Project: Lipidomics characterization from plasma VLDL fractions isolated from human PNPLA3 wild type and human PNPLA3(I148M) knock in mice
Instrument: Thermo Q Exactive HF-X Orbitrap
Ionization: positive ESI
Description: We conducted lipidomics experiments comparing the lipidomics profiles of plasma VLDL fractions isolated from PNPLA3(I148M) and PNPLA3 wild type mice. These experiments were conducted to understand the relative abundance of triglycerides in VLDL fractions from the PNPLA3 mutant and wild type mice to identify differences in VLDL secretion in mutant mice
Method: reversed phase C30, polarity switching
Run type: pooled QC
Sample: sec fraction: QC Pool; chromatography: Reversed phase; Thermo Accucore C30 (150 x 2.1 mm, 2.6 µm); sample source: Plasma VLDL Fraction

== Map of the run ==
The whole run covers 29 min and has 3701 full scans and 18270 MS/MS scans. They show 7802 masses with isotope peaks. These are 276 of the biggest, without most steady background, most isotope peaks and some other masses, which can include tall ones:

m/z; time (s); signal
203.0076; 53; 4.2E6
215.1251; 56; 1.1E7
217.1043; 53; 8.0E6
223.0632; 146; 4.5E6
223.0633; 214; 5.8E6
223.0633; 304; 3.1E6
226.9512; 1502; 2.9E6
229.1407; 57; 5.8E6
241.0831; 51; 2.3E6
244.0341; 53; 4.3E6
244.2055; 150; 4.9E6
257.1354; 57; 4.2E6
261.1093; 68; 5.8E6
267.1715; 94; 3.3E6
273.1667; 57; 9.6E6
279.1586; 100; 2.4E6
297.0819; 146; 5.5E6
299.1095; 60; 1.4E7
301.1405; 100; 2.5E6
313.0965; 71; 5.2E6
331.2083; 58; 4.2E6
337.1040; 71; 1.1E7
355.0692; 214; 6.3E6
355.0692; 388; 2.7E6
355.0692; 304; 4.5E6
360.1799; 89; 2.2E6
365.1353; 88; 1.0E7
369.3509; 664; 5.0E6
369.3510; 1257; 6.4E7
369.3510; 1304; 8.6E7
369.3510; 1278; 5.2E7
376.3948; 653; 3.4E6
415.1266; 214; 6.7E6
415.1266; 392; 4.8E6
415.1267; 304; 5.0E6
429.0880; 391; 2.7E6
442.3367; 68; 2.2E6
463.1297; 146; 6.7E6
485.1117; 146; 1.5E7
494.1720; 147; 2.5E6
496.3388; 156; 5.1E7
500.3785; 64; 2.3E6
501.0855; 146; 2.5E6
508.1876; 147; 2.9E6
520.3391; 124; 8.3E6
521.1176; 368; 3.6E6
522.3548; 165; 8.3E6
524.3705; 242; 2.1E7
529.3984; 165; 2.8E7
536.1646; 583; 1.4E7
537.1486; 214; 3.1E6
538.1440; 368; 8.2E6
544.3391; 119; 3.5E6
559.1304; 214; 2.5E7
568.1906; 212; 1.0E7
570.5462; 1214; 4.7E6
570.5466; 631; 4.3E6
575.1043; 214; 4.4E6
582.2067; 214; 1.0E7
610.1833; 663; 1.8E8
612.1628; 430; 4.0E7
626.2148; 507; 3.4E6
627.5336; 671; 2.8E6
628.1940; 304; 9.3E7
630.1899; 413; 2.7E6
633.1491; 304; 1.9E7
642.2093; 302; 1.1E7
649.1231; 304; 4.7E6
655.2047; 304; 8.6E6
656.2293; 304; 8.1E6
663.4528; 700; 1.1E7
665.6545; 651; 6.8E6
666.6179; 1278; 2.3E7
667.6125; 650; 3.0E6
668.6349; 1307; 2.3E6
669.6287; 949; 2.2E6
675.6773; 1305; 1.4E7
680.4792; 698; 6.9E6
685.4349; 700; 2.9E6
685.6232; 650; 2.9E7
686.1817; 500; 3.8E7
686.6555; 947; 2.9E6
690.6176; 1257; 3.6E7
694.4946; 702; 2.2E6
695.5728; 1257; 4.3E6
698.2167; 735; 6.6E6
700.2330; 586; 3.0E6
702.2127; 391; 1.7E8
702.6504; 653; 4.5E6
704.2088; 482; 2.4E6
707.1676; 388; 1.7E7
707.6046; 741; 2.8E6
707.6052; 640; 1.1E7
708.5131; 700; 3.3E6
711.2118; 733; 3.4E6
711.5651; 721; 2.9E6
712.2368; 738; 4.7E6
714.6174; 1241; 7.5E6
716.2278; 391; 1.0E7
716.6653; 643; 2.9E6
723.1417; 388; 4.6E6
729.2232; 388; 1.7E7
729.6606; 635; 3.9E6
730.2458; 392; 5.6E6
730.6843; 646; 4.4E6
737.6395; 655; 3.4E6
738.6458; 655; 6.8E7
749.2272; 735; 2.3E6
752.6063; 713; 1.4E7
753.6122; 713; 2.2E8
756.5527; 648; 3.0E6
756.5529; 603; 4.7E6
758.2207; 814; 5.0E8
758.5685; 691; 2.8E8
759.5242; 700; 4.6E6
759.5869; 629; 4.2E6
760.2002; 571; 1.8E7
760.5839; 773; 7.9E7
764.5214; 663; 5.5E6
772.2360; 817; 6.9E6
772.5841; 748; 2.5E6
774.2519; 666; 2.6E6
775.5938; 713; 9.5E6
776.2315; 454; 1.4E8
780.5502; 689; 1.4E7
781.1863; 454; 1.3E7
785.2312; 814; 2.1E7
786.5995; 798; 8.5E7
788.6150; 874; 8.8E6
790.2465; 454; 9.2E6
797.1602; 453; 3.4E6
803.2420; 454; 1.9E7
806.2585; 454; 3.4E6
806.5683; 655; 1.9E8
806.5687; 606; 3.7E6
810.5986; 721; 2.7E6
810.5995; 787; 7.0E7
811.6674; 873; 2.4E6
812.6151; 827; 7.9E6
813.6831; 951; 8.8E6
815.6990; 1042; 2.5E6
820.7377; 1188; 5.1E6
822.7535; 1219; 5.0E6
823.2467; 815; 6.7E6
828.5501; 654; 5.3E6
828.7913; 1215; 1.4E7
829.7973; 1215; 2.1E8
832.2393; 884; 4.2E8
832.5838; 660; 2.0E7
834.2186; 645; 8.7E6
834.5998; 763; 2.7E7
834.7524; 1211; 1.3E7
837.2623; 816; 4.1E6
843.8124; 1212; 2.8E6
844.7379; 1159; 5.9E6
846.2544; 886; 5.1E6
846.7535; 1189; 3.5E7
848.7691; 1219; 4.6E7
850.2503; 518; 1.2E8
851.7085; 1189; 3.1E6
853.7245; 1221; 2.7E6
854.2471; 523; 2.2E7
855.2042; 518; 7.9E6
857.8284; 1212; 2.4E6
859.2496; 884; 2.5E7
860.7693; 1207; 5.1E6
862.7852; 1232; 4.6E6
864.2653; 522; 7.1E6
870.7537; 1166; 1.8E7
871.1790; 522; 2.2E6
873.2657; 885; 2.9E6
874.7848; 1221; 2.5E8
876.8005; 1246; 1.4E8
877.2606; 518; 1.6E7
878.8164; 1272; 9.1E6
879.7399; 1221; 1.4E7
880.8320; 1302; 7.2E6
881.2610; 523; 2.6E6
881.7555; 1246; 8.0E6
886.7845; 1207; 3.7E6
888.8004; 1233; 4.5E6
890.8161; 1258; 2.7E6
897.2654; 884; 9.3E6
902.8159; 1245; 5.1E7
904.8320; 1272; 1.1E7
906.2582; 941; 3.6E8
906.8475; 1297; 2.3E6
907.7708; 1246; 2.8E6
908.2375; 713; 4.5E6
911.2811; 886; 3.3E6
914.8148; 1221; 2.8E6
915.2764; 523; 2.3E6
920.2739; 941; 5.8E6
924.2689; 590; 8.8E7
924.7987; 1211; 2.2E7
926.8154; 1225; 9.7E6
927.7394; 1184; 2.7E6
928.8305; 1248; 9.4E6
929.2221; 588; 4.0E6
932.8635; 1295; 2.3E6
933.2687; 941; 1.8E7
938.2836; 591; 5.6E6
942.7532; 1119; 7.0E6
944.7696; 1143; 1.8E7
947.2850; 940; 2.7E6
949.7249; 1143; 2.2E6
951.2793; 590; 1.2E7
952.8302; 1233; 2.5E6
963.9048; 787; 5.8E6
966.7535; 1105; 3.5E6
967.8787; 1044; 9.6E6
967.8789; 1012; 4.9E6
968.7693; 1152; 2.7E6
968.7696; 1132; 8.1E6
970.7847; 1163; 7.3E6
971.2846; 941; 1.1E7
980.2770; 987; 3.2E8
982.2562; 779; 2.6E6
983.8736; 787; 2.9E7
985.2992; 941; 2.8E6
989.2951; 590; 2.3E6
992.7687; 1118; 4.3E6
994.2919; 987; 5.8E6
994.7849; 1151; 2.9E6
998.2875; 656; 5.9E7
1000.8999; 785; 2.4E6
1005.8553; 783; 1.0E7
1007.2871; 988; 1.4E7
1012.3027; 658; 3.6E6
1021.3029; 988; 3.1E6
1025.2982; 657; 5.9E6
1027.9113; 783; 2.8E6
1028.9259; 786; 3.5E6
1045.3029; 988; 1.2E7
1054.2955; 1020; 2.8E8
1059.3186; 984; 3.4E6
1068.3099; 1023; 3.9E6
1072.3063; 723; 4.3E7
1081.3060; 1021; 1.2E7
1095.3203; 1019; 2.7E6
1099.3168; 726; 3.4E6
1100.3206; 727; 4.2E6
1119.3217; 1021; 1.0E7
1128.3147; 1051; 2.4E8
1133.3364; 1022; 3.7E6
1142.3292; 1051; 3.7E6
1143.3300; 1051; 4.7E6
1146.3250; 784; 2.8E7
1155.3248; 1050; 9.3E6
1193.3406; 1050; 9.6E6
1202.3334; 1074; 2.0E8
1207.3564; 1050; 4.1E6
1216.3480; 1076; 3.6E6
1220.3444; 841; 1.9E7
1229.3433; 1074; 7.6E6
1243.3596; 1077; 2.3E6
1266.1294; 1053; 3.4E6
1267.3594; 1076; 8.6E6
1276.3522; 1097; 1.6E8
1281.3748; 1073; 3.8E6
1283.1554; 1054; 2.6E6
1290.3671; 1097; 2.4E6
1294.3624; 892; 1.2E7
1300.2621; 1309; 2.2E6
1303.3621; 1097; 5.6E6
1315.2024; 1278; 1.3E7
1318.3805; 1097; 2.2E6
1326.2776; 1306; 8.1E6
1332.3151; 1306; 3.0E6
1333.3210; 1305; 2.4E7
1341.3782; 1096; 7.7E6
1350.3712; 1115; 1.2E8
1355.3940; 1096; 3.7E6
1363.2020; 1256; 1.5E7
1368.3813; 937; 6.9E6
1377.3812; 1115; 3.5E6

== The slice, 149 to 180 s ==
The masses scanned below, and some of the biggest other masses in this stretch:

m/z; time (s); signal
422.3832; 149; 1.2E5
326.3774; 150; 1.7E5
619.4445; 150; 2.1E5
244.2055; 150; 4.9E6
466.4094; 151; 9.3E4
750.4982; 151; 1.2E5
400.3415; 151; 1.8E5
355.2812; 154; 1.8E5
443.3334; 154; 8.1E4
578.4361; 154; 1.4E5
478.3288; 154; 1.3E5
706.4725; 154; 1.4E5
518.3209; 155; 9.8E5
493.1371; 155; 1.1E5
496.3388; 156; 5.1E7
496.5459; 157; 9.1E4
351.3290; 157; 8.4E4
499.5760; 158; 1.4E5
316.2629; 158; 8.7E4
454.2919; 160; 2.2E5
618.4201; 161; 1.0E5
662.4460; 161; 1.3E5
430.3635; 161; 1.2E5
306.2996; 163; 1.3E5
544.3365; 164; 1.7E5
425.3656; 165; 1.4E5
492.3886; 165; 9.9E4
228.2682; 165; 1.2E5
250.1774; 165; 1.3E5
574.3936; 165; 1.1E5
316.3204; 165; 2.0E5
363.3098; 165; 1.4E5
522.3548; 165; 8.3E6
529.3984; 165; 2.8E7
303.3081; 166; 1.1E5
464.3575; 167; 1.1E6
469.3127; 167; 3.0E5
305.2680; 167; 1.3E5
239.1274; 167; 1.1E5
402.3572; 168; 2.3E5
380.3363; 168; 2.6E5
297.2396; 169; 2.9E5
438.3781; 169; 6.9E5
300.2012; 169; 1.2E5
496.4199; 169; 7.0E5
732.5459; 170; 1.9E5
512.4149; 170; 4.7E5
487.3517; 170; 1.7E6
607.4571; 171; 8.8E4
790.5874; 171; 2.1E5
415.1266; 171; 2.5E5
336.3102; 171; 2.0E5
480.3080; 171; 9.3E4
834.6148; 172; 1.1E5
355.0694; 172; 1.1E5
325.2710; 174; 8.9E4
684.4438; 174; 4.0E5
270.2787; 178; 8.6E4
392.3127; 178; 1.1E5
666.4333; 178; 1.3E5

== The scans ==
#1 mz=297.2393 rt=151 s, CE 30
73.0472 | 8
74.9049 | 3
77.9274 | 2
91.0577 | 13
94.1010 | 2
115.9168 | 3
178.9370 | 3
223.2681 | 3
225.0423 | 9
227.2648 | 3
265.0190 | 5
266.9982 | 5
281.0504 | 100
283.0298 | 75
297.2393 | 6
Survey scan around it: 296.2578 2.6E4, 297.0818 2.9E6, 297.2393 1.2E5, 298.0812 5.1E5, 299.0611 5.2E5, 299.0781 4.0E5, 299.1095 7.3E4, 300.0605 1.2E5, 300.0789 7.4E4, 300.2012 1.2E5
Likely siloxane background ion. (p = 0.95) The spectrum may be mixed.

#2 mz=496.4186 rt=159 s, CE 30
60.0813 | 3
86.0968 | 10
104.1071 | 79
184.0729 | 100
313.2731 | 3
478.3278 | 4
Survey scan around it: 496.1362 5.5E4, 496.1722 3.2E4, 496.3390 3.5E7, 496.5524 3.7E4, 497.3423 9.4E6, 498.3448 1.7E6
Fragments with one fitting formula: 104.1071 C5H14NO+, 86.0968 C5H12N+. The spectrum may be mixed.

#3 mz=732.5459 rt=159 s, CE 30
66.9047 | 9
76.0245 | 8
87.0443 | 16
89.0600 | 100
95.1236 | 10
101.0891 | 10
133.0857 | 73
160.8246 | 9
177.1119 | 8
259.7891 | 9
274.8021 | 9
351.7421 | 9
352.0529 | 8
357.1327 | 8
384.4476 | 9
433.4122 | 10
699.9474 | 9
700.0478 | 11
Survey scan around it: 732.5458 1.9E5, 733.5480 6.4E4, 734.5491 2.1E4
Tentative composition C36H78NO13+. This spectrum alone may not be enough to confirm it. (p = 0.58).
Structure candidates for C36H74O13 [M+NH4]+, most likely first: CCCCCCCCCCCCOCCOCCOCCOCCOCCOCCOCCOCCOCCOCCOCCOCCO: 25%; not listed: 75%
Annotated peaks: 177.1119 C8H17O4+; 133.0857 C6H13O3+; 89.0600 C4H9O2+; 87.0443 C4H7O2+

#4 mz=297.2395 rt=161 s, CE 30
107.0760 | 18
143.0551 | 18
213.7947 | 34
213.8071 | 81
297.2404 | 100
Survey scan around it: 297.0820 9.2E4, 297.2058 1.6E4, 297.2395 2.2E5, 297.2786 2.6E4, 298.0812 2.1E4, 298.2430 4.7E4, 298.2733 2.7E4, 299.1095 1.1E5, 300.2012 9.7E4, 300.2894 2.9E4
Likely siloxane background ion. This scan alone may not settle the call. (p = 0.93)

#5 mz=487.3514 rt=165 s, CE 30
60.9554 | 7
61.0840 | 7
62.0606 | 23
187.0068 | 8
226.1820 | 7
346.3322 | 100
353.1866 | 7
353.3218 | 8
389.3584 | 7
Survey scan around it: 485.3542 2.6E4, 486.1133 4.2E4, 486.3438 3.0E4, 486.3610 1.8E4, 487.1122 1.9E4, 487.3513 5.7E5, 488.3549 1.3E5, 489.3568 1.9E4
Tentative formulas, best first: C29H47N2O4+ 0.09. Neutral losses: C2H8NO4P to 346.3322. Fragments with one fitting formula: 62.0606 C2H8NO+.

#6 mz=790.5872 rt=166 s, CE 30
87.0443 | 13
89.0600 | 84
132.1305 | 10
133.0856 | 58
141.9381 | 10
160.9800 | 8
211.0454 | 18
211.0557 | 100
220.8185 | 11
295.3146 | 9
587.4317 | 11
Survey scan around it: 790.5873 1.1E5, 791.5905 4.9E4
Tentative composition C39H84NO14+. This spectrum alone may not be enough to confirm it. (p = 0.74).
Structure candidates for C39H80O14 [M+NH4]+, most likely first: CCCCCCCCCCCCCOCCOCCOCCOCCOCCOCCOCCOCCOCCOCCOCCOCCOCCO: 17%; CC(C)CCCCCCCCCCOCCOCCOCCOCCOCCOCCOCCOCCOCCOCCOCCOCCOCCO: 3%; not listed: 80%
Annotated peaks: 211.0454 C6H11O8+; 133.0856 C6H13O3+; 89.0600 C4H9O2+; 87.0443 C4H7O2+

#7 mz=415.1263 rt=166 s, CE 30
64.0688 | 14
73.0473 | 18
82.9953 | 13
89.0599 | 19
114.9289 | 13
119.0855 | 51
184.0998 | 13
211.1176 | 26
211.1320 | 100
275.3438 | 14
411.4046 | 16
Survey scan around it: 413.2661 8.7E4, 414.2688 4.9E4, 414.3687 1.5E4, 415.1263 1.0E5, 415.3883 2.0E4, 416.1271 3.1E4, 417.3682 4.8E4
Likely siloxane background ion. This scan alone may not settle the call. (p = 0.93)

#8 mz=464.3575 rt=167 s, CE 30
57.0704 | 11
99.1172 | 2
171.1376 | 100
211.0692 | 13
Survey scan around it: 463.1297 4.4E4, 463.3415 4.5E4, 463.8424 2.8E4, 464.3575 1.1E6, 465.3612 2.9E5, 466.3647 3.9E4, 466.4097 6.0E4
[M+NH4]+ of C24H46O7, probably Tetraethylene glycol di(2-ethylhexanoate), CCCCC(CC)C(=O)OCCOCCOCCOCCOC(=O)C(CC)CCCC. (p = 0.74).
Structure candidates for C24H46O7 [M+NH4]+, most likely first: Tetraethylene glycol di(2-ethylhexanoate), CCCCC(CC)C(=O)OCCOCCOCCOCCOC(=O)C(CC)CCCC: 74%; not listed: 26%
Annotated peaks: 171.1376 C10H19O2+; 57.0704 C4H9+

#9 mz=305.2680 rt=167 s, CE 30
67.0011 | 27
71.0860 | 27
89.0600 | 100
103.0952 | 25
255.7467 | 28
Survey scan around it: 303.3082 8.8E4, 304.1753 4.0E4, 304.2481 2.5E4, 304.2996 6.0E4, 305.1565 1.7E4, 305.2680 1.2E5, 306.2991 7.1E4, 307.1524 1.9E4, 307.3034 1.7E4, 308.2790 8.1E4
Tentative composition C17H37O4+. (p = 0.85). Class: Organooxygen compounds.
Structure candidates for C17H36O4 [M+H]+, most likely first: 2-[2-(2-undecoxyethoxy)ethoxy]ethanol, CCCCCCCCCCCOCCOCCOCCO: 26%; 2-[2-[2-(8-methyldecoxy)ethoxy]ethoxy]ethanol, CCC(C)CCCCCCCOCCOCCOCCO: 11%; 2-[2-[2-(9-methyldecoxy)ethoxy]ethoxy]ethanol, CC(C)CCCCCCCCOCCOCCOCCO: 7%; not listed: 56%
Annotated peaks: 71.0860 C5H11+

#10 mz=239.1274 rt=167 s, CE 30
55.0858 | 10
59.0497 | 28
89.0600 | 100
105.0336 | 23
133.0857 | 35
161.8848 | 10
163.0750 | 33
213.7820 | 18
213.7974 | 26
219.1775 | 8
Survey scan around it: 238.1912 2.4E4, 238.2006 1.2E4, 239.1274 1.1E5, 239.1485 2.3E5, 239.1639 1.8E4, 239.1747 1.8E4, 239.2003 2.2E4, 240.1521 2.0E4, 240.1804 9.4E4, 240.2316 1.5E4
Tentative composition C13H19O4+. (p = 0.73) The spectrum may be mixed.
Annotated peaks: 163.0750 C10H11O2+; 133.0857 C6H13O3+; 105.0336 C7H5O+; 89.0600 C4H9O2+; 59.0497 C3H7O+

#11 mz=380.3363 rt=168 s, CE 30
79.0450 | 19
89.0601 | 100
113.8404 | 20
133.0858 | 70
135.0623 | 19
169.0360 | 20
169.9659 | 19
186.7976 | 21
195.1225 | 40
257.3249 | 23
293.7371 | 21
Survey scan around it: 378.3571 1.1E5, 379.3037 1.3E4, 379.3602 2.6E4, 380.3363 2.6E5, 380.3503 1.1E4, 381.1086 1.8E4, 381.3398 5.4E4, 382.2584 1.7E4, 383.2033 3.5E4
[M+NH4]+ of C20H42O5; probably 3,6,9,12-Tetraoxatetracosan-1-ol, CCCCCCCCCCCCOCCOCCOCCOCCO or a near isomer. (p = 0.71).
Annotated peaks: 195.1225 C8H19O5+

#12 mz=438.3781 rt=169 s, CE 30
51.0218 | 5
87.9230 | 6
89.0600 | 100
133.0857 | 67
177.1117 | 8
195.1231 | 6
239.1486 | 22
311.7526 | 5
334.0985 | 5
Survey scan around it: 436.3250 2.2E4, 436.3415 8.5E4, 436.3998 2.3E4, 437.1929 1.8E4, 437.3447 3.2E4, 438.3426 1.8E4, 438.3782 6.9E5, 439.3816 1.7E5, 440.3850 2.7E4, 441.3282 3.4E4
Likely formula C23H48O6 ([M+NH4]+, ion C23H52NO6+). (p = 0.88).
Structure candidates for C23H48O6 [M+NH4]+, most likely first: 2-[2-[2-[2-(2-tridecoxyethoxy)ethoxy]ethoxy]ethoxy]ethanol, CCCCCCCCCCCCCOCCOCCOCCOCCOCCO: 13%; CCCCCCCCCCCC(C)OCCOCCOCCOCCOCCO (in silico): 8%; CCCCCCCC(CCCCC)OCCOCCOCCOCCOCCO: 3%; not listed: 76%
Annotated peaks: 239.1486 C10H23O6+; 195.1231 C8H19O5+

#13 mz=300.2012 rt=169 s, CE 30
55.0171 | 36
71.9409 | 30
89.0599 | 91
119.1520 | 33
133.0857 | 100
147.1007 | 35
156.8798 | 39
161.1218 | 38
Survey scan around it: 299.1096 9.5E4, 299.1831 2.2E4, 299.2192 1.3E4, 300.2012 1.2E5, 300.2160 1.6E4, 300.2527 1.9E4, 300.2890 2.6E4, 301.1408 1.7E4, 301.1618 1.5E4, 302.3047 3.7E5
Tentative composition C12H30NO7+. This ion alone may not settle the call. (p = 0.90).
Annotated peaks: 133.0857 C6H13O3+; 89.0599 C4H9O2+; 55.0171 C3H3O+

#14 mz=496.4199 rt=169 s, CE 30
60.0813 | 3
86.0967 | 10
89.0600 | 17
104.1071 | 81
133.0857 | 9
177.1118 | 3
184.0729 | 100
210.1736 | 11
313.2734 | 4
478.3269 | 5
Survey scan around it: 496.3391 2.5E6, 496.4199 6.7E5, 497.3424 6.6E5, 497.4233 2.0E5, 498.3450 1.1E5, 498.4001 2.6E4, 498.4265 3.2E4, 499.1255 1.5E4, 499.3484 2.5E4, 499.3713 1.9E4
Fragments with one fitting formula: 133.0857 C6H13O3+, 104.1071 C5H14NO+, 89.0600 C4H9O2+, 86.0967 C5H12N+. The spectrum may be mixed.

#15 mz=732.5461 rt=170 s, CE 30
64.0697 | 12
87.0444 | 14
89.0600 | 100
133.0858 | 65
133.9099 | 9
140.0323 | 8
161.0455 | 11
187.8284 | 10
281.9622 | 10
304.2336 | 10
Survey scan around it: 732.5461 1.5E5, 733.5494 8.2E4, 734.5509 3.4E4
Tentative composition C36H78NO13+. (p = 0.65).
Structure candidates for C36H74O13 [M+NH4]+, most likely first: CCCCCCCCCCCCOCCOCCOCCOCCOCCOCCOCCOCCOCCOCCOCCOCCO: 10%; not listed: 90%
Annotated peaks: 161.0455 C6H9O5+; 133.0858 C6H13O3+; 89.0600 C4H9O2+; 87.0444 C4H7O2+

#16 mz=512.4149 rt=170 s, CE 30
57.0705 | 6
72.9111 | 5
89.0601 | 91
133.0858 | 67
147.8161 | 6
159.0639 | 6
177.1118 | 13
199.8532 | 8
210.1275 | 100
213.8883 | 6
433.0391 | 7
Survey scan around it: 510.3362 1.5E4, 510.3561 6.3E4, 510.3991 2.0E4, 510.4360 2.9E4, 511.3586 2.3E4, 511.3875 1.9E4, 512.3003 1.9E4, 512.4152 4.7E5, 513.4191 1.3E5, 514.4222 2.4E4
Tentative composition C26H58NO8+. (p = 0.59).
Structure candidates for C26H54O8 [M+NH4]+, most likely first: Dodecylheptaglycol, CCCCCCCCCCCCOCCOCCOCCOCCOCCOCCOCCO: 22%; not listed: 78%
Annotated peaks: 177.1118 C8H17O4+; 133.0858 C6H13O3+; 89.0601 C4H9O2+; 57.0705 C4H9+

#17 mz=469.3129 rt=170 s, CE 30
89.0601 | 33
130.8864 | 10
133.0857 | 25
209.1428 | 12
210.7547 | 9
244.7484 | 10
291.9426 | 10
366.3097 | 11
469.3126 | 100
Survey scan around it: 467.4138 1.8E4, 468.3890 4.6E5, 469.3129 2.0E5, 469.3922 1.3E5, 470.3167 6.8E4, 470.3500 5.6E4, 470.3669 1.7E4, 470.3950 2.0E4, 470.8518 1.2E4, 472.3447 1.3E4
Appears at about the same time as scan 8, and the two masses fit one molecule, C24H46O7, as [M+NH4]+ there and [M+Na]+ here. [M+Na]+ of C24H46O7, probably Tetraethylene glycol di(2-ethylhexanoate), CCCCC(CC)C(=O)OCCOCCOCCOCCOC(=O)C(CC)CCCC. This ion alone may not settle the call. (p = 0.70)

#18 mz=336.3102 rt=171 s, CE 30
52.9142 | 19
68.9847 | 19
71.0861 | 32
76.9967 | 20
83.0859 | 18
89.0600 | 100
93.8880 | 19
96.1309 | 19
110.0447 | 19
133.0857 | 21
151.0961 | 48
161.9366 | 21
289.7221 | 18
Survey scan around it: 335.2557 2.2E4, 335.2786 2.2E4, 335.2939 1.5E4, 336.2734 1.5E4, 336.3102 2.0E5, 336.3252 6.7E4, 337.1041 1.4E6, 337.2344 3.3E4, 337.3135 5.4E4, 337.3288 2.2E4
Tentatively Triethylene Glycol Monododecyl Ether, CCCCCCCCCCCCOCCOCCOCCO or a related isomer (C18H38O4, [M+NH4]+). (p = 0.57).
Annotated peaks: 151.0961 C6H15O4+; 83.0859 C6H11+; 71.0861 C5H11+

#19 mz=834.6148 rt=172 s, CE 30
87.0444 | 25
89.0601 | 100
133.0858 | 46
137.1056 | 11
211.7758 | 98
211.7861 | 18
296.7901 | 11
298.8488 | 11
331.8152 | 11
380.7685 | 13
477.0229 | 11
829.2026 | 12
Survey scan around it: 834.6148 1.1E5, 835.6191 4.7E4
Fragments with one fitting formula: 133.0858 C6H13O3+, 89.0601 C4H9O2+, 87.0444 C4H7O2+.

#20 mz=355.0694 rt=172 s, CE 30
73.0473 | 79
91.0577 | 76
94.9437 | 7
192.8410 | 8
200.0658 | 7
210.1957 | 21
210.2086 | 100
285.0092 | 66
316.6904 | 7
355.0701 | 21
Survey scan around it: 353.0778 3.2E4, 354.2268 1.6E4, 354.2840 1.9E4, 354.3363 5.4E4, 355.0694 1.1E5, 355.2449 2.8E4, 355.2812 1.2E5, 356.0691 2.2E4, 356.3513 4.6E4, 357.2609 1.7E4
Likely siloxane background ion. This scan alone may not settle the call. (p = 0.93) The spectrum may be mixed.

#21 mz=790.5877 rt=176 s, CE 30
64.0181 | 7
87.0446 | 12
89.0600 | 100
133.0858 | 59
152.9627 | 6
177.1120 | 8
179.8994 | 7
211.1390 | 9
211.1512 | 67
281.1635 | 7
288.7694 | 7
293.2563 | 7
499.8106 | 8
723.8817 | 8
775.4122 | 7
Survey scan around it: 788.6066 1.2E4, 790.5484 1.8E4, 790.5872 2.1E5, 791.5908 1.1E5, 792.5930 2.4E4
Tentative composition C39H84NO14+. This spectrum alone may not be enough to confirm it. (p = 0.76).
Structure candidates for C39H80O14 [M+NH4]+, most likely first: CCCCCCCCCCCCCOCCOCCOCCOCCOCCOCCOCCOCCOCCOCCOCCOCCOCCO: 19%; CC(C)CCCCCCCCCCOCCOCCOCCOCCOCCOCCOCCOCCOCCOCCOCCOCCOCCO: 3%; not listed: 78%
Annotated peaks: 177.1120 C8H17O4+; 133.0858 C6H13O3+; 89.0600 C4H9O2+; 87.0446 C4H7O2+

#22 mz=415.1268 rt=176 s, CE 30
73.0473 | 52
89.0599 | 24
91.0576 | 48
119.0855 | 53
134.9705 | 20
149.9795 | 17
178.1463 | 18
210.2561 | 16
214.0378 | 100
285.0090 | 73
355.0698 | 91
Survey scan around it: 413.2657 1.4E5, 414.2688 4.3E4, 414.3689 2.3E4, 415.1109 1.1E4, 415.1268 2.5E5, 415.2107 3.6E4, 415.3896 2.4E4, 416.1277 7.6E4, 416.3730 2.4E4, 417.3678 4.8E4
Likely siloxane background ion. (p = 0.95)

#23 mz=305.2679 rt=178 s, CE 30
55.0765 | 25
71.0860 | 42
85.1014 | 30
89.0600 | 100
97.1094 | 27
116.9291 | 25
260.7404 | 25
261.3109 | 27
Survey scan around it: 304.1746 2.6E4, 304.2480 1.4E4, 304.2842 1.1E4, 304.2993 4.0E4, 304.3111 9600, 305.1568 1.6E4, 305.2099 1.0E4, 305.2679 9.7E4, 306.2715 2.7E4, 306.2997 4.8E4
Tentative composition C17H37O4+. (p = 0.81).
Annotated peaks: 85.1014 C6H13+; 71.0860 C5H11+

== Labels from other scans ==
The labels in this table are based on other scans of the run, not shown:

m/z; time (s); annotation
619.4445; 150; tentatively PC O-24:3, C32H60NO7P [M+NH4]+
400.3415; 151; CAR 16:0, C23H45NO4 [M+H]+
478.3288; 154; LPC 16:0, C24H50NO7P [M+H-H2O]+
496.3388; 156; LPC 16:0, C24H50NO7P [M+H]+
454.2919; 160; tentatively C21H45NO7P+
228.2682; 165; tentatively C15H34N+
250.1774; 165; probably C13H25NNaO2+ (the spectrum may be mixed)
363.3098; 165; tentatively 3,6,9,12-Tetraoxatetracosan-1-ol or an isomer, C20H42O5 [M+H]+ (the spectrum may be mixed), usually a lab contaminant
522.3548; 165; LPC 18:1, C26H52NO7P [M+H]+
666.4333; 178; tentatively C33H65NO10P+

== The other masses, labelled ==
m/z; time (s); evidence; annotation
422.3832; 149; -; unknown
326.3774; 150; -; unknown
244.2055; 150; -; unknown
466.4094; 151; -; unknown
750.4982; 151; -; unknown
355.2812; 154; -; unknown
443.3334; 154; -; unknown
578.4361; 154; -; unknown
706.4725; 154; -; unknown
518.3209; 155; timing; probably [M+Na]+ of the molecule that gives 496.3388 (LPC 16:0)
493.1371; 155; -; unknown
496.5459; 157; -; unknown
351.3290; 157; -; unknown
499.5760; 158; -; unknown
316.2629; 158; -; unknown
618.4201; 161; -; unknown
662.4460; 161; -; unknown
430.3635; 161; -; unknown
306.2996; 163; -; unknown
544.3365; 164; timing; probably [M+Na]+ of the molecule that gives 522.3548 (LPC 18:1)
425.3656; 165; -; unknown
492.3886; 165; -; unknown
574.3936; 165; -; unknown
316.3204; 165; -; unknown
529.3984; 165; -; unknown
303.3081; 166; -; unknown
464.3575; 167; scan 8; likely Tetraethylene glycol di(2-ethylhexanoate), C24H46O7 [M+NH4]+, usually a lab contaminant
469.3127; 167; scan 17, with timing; probably [M+Na]+ of the molecule that gives 464.3575 (likely Tetraethylene glycol di(2-ethylhexanoate)), usually a lab contaminant
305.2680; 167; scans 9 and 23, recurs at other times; tentatively C17H37O4+ (perhaps background, or a peak's tail)
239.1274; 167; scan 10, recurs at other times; tentatively C13H19O4+ (the spectrum may be mixed) (perhaps background, or a peak's tail)
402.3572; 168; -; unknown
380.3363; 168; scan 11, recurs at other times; likely 3,6,9,12-Tetraoxatetracosan-1-ol or an isomer, C20H42O5 [M+NH4]+, usually a lab contaminant (perhaps background, or a peak's tail)
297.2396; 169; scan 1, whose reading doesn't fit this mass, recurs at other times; unknown (perhaps background, or a peak's tail)
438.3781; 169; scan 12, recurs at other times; probably C23H48O6 [M+NH4]+ (perhaps background, or a peak's tail)
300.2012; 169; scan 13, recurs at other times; tentatively C12H30NO7+ (perhaps background, or a peak's tail)
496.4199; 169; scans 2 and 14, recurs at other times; unknown (perhaps background, or a peak's tail)
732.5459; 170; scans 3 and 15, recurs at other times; tentatively C36H78NO13+ (perhaps background, or a peak's tail)
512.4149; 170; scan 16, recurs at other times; tentatively C26H58NO8+ (perhaps background, or a peak's tail)
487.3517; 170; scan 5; unknown
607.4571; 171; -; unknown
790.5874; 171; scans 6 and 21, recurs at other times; tentatively C39H84NO14+ (perhaps background, or a peak's tail)
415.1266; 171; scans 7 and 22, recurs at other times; probably a siloxane background ion (perhaps background, or a peak's tail)
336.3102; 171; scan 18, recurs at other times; tentatively Triethylene Glycol Monododecyl Ether or an isomer, C18H38O4 [M+NH4]+, usually a lab contaminant (perhaps background, or a peak's tail)
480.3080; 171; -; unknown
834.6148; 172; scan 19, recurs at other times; unknown (perhaps background, or a peak's tail)
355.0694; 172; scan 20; probably a siloxane background ion
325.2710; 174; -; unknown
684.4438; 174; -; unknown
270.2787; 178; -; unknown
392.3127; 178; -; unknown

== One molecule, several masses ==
- At 156 s, 2 masses probably come from one molecule, LPC 16:0 (C24H50NO7P): 496.3388 [M+H]+ and 518.3209 [M+Na]+.
- At 165 s, 2 masses probably come from one molecule, LPC 18:1 (C26H52NO7P): 522.3548 [M+H]+ and 544.3365 [M+Na]+.
- At 167 s, 2 masses probably come from one molecule, likely Tetraethylene glycol di(2-ethylhexanoate) (C24H46O7), usually a lab contaminant: 464.3575 [M+NH4]+ and 469.3127 [M+Na]+.